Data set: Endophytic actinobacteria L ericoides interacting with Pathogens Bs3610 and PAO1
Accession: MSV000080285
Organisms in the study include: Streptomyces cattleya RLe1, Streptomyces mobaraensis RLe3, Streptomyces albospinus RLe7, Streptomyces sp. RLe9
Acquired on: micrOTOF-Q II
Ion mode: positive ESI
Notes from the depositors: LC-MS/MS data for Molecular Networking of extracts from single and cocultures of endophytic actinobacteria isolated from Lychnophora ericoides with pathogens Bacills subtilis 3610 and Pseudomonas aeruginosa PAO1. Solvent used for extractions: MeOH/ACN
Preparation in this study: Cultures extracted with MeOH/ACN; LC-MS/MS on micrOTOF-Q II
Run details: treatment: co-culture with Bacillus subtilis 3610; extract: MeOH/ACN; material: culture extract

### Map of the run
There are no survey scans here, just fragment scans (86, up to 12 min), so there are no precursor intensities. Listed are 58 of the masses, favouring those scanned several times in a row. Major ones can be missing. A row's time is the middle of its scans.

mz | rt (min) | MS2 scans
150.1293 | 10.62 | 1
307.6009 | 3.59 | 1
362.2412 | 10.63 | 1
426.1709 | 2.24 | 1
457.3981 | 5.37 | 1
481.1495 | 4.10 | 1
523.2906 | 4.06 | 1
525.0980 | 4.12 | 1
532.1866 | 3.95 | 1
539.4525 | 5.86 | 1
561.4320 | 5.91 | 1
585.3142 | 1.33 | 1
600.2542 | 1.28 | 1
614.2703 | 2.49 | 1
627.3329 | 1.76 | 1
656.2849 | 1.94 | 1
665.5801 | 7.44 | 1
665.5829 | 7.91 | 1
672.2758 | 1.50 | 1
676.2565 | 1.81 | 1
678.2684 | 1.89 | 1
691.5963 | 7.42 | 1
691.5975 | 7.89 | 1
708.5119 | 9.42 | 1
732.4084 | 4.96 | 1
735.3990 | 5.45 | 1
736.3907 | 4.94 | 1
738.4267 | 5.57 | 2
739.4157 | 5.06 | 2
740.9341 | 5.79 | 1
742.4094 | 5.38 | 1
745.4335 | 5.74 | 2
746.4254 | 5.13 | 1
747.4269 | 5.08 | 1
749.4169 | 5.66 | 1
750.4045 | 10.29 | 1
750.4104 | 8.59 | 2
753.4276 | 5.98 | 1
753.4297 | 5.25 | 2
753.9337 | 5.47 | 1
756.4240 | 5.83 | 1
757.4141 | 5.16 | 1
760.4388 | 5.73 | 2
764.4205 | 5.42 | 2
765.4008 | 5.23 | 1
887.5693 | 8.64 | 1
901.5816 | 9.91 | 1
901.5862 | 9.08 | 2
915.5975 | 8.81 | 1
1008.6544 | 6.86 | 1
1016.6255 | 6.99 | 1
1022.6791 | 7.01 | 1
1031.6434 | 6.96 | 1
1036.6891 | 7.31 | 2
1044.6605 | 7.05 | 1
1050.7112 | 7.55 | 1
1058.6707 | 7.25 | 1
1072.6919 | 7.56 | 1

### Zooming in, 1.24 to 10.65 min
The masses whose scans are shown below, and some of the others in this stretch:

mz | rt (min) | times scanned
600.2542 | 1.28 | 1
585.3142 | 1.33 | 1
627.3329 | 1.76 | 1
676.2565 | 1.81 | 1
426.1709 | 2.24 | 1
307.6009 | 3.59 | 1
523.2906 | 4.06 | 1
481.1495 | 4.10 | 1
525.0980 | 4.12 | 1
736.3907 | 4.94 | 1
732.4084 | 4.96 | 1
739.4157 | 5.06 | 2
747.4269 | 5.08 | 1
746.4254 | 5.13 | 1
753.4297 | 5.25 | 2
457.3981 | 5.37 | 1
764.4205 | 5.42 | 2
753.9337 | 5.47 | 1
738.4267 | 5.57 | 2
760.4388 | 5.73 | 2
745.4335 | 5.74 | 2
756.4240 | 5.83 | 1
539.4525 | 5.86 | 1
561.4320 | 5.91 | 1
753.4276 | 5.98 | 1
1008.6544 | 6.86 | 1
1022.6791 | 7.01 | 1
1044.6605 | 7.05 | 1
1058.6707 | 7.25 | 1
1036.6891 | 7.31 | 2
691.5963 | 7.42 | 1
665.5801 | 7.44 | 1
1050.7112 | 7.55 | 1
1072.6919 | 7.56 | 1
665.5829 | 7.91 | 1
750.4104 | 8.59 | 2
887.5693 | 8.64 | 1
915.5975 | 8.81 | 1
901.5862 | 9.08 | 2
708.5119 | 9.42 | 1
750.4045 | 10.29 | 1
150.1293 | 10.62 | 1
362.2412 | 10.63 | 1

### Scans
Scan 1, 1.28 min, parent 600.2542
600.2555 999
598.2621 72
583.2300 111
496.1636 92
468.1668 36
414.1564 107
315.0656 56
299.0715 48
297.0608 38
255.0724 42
Neutral losses: NH3 to 583.2300. Formula candidates: C30H38N3O10+ 0.26.

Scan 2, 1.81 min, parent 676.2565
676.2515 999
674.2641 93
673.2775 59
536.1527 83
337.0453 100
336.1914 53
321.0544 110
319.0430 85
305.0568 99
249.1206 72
Formula candidates: C38H39NNaO9+ 0.15.

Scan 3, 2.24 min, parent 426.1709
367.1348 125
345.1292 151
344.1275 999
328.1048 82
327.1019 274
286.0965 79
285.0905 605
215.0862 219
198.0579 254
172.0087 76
Formula candidates: C19H28N3O6S+ 0.12.

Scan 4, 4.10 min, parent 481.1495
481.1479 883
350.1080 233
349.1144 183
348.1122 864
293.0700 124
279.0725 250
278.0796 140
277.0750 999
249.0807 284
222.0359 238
Tentatively JBIR-34, Cc1c(Cl)cc2c(c(C3=NC(C)(C(=O)NC(C)C(=O)NC(CO)C(=O)O)CO3)cn2C)c1O or a related isomer (C21H25ClN4O7, [M+H]+). (p = 0.53)

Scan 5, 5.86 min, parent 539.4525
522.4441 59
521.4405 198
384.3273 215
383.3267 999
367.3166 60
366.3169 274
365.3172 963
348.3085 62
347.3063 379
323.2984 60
Neutral losses: H2O to 521.4405. Formula candidates: C30H59N4O4+ 0.35.

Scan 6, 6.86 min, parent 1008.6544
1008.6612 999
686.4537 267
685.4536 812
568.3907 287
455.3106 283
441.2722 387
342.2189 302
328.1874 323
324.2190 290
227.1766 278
Likely formula C51H89N7O13 ([M+H]+, ion C51H90N7O13+). (p = 0.82). Class: Peptidomimetics.
Peak formulas, by exact mass:
- 227.1766 = C12H23N2O2+
- 1008.6612 = C51H90N7O13+ (precursor)

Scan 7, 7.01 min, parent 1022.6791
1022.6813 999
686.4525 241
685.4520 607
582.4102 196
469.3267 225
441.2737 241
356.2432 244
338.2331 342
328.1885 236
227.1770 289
Tentatively CC(C)CCCCCCCCCC1CC(=O)NC(CC(=O)O)C(=O)NC(CC(C)C)C(=O)NC(CC(C)C)C(=O)NC(C(C)C)C(=O)NC(C(C)C)C(=O)NC(CCC(=O)O)C(=O)NC(CC(C)C)C(=O)O1 or a related isomer (C52H91N7O13, [M+H]+). (p = 0.52).
Peak formulas, by exact mass:
- 227.1770 = C12H23N2O2+
- 1022.6813 = C52H92N7O13+ (precursor)

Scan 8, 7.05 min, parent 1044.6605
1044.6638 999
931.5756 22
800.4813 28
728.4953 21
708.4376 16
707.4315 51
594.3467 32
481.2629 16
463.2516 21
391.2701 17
Elutes with scan 7, and the two masses fit one molecule, C52H91N7O13, as [M+H]+ there and [M+Na]+ here. That would make the ion C52H91N7NaO13+.
Ranked candidates for C52H91N7O13 [M+Na]+:
- CCC(C)CCCCCCCC1CC(=O)NC(CCC(=O)O)C(=O)NC(CC(C)C)C(=O)NC(CC(C)C)C(=O)NC(C(C)C)C(=O)NC(CC(=O)O)C(=O)NC(CC(C)C)C(=O)NC(CC(C)C)C(=O)O1: 6%
- CCC(C)C1NC(=O)C(CC(C)C)NC(=O)C(CC(=O)O)NC(=O)C(C(C)C)NC(=O)C(CC(C)C)NC(=O)C(CC(C)C)NC(=O)C(CCC(=O)O)NC(=O)CC(CCCCCCCCC(C)C)OC1=O: 6%
- Surfactin B, CC(C)CCCCCCCCC1CC(=O)NC(CCC(=O)O)C(=O)NC(CC(C)C)C(=O)NC(CC(C)C)C(=O)NC(C(C)C)C(=O)NC(CC(=O)O)C(=O)NC(CC(C)C)C(=O)NC(CC(C)C)C(=O)O1: 4%
- not listed: 84%

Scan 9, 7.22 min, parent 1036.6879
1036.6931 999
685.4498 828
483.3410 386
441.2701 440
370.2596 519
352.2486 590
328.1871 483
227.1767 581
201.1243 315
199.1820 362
Likely formula C53H93N7O13 ([M+H]+, ion C53H94N7O13+). (p = 0.98).
Ranked candidates for C53H93N7O13 [M+H]+:
- Surfactin C, CC(C)CCCCCCCCCC1CC(O)=NC(CCC(=O)O)C(O)=NC(CC(C)C)C(O)=NC(CC(C)C)C(O)=NC(C(C)C)C(O)=NC(CC(=O)O)C(O)=NC(CC(C)C)C(O)=NC(CC(C)C)C(=O)O1: 11%
- CCCCCCCCCCCCC1CC(=O)NC(CCC(=O)O)C(=O)NC(CC(C)C)C(=O)NC(CC(C)C)C(=O)NC(C(C)C)C(=O)NC(CC(=O)O)C(=O)NC(CC(C)C)C(=O)NC(CC(C)C)C(=O)O1: 11%
- CCC(C)CCCCCCCCC1CC(O)=NC(CCC(=O)O)C(O)=NC(CC(C)C)C(O)=NC(CC(C)C)C(O)=NC(C(C)C)C(O)=NC(CC(=O)O)C(O)=NC(CC(C)C)C(O)=NC(CC(C)C)C(=O)O1: 6%
- CC(C)CCCCCCCCCCC1OC(=O)C(CC(C)C)NC(=O)C(CC(C)C)NC(=O)C(CC(=O)O)NC(=O)C(C(C)C)NC(=O)C(CC(C)C)NC(=O)C(CC(C)C)NC(=O)C(CCC(=O)O)NC1=O: 4%
- not listed: 68%
Peak formulas, by exact mass:
- 199.1820 = C11H23N2O+
- 201.1243 = C9H17N2O3+
- 227.1767 = C12H23N2O2+
- 1036.6931 = C53H94N7O13+ (precursor)

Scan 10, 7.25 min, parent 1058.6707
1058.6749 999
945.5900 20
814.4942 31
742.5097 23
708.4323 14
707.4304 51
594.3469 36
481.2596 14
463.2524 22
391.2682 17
Elutes with scan 9, and the two masses fit one molecule, C53H93N7O13, as [M+H]+ there and [M+Na]+ here. So this ion is probably C53H93N7NaO13+.

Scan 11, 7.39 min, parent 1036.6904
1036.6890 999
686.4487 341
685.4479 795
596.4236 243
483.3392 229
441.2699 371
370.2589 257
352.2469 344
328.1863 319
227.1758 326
Likely formula C53H93N7O13 ([M+H]+, ion C53H94N7O13+). (p = 0.98).
Ranked candidates for C53H93N7O13 [M+H]+:
- Surfactin C, CC(C)CCCCCCCCCC1CC(O)=NC(CCC(=O)O)C(O)=NC(CC(C)C)C(O)=NC(CC(C)C)C(O)=NC(C(C)C)C(O)=NC(CC(=O)O)C(O)=NC(CC(C)C)C(O)=NC(CC(C)C)C(=O)O1: 11%
- CCCCCCCCCCCCC1CC(=O)NC(CCC(=O)O)C(=O)NC(CC(C)C)C(=O)NC(CC(C)C)C(=O)NC(C(C)C)C(=O)NC(CC(=O)O)C(=O)NC(CC(C)C)C(=O)NC(CC(C)C)C(=O)O1: 11%
- CCC(C)CCCCCCCCC1CC(O)=NC(CCC(=O)O)C(O)=NC(CC(C)C)C(O)=NC(CC(C)C)C(O)=NC(C(C)C)C(O)=NC(CC(=O)O)C(O)=NC(CC(C)C)C(O)=NC(CC(C)C)C(=O)O1: 6%
- CC(C)CCCCCCCCCCC1OC(=O)C(CC(C)C)NC(=O)C(CC(C)C)NC(=O)C(CC(=O)O)NC(=O)C(C(C)C)NC(=O)C(CC(C)C)NC(=O)C(CC(C)C)NC(=O)C(CCC(=O)O)NC1=O: 4%
- not listed: 68%
Peak formulas, by exact mass:
- 227.1758 = C12H23N2O2+
- 1036.6890 = C53H94N7O13+ (precursor)

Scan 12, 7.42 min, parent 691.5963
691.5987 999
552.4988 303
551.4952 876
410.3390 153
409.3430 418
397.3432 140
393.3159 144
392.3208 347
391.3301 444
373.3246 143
Formula candidates: C42H79N2O5+ 0.10.

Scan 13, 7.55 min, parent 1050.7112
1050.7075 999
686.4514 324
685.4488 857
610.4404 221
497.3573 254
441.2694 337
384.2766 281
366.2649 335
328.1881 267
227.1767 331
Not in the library, but it fragments like Surfactin B (CC(C)CCCCCCCCC1CC(=O)NC(CCC(=O)O)C(=O)NC(CC(C)C)C(=O)NC(CC(C)C)C(=O)NC(C(C)C)C(=O)NC(CC(=O)O)C(=O)NC(CC(C)C)C(=O)NC(CC(C)C)C(=O)O1) offset by +28.0313 = +C2H4. 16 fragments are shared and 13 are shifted. Ion C54H96N7O13+, neutral C54H95N7O13. The link is tentative.
Peak formulas, by exact mass:
- 227.1767 = C12H23N2O2+
- 1050.7075 = C54H96N7O13+ (precursor)

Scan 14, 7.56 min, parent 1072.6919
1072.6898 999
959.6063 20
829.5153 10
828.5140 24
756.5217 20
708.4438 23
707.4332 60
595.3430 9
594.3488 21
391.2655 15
Formula only (level 4): C54H95N7O13, [M+Na]+.

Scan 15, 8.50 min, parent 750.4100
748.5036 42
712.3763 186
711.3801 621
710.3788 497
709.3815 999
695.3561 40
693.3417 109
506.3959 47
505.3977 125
Formula candidates: C39H60NO13+ 0.10.

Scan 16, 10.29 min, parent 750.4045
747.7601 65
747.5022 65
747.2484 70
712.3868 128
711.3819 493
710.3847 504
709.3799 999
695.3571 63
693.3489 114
Formula candidates: C46H56NO8+ 0.11.

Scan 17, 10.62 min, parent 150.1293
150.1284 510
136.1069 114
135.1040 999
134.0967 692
Tentative composition C10H16N+. (p = 0.90).
Peak formulas, by exact mass:
- 134.0967 = C9H12N+ loss of CH4
- 150.1284 = C10H16N+ (precursor)

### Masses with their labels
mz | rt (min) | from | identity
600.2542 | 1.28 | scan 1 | no label
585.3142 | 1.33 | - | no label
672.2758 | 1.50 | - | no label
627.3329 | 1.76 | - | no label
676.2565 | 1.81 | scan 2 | no label
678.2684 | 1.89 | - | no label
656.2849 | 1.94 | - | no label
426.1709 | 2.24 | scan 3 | no label
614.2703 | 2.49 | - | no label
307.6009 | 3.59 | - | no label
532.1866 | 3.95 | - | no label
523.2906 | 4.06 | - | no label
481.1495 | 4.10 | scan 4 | tentatively JBIR-34 or an isomer, C21H25ClN4O7 [M+H]+
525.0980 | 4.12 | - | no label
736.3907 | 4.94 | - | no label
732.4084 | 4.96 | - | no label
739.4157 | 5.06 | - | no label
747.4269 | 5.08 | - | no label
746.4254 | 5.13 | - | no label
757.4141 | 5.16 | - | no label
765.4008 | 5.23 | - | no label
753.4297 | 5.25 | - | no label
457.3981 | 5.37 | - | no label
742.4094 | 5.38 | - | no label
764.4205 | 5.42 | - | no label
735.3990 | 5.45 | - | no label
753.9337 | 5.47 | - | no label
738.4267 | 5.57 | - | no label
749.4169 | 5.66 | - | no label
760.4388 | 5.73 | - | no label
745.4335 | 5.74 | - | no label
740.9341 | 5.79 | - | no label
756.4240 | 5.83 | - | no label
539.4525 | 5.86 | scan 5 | no label
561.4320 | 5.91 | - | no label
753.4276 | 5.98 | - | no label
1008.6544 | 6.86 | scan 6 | probably C51H89N7O13 [M+H]+
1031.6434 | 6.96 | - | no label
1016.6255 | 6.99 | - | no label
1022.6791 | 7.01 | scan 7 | tentatively CC(C)CCCCCCCCCC1CC(=O)NC(CC(=O)O)C(=O)NC(CC(C)C)C(=O)NC(CC(C)C)C(=O)NC(C(C)C)C(=O)NC(C(C)C)C(=O)NC(CCC(=O)O)C(=O)NC(CC(C)C)C(=O)O1 or an isomer, C52H91N7O13 [M+H]+
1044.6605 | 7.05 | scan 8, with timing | probably [M+Na]+ of the molecule that gives 1022.6791 (C52H91N7O13)
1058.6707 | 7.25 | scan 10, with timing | probably [M+Na]+ of the molecule that gives 1036.6891 (C53H93N7O13)
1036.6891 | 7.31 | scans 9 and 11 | probably C53H93N7O13 [M+H]+
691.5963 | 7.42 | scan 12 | no label
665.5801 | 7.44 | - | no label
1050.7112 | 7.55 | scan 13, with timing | probably [M+H]+ of the molecule that gives 1072.6919 (C54H95N7O13)
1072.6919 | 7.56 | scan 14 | probably C54H95N7O13 [M+Na]+
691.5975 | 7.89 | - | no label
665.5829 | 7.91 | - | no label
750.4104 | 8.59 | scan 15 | no label
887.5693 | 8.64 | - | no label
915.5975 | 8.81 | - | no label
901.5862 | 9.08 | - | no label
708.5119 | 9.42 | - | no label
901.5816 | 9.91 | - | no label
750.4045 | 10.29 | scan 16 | no label
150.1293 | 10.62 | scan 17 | tentatively C10H16N+
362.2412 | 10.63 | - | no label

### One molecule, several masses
- At 7.01 min, 2 masses probably come from one molecule, tentatively CC(C)CCCCCCCCCC1CC(=O)NC(CC(=O)O)C(=O)NC(CC(C)C)C(=O)NC(CC(C)C)C(=O)NC(C(C)C)C(=O)NC(C(C)C)C(=O)NC(CCC(=O)O)C(=O)NC(CC(C)C)C(=O)O1 or an isomer (C52H91N7O13): 1022.6791 [M+H]+ and 1044.6605 [M+Na]+.
- At 7.31 min, 2 masses probably come from one molecule, C53H93N7O13: 1036.6891 [M+H]+ and 1058.6707 [M+Na]+.
- At 7.56 min, 2 masses probably come from one molecule, C54H95N7O13: 1072.6919 [M+Na]+ and 1050.7112 [M+H]+.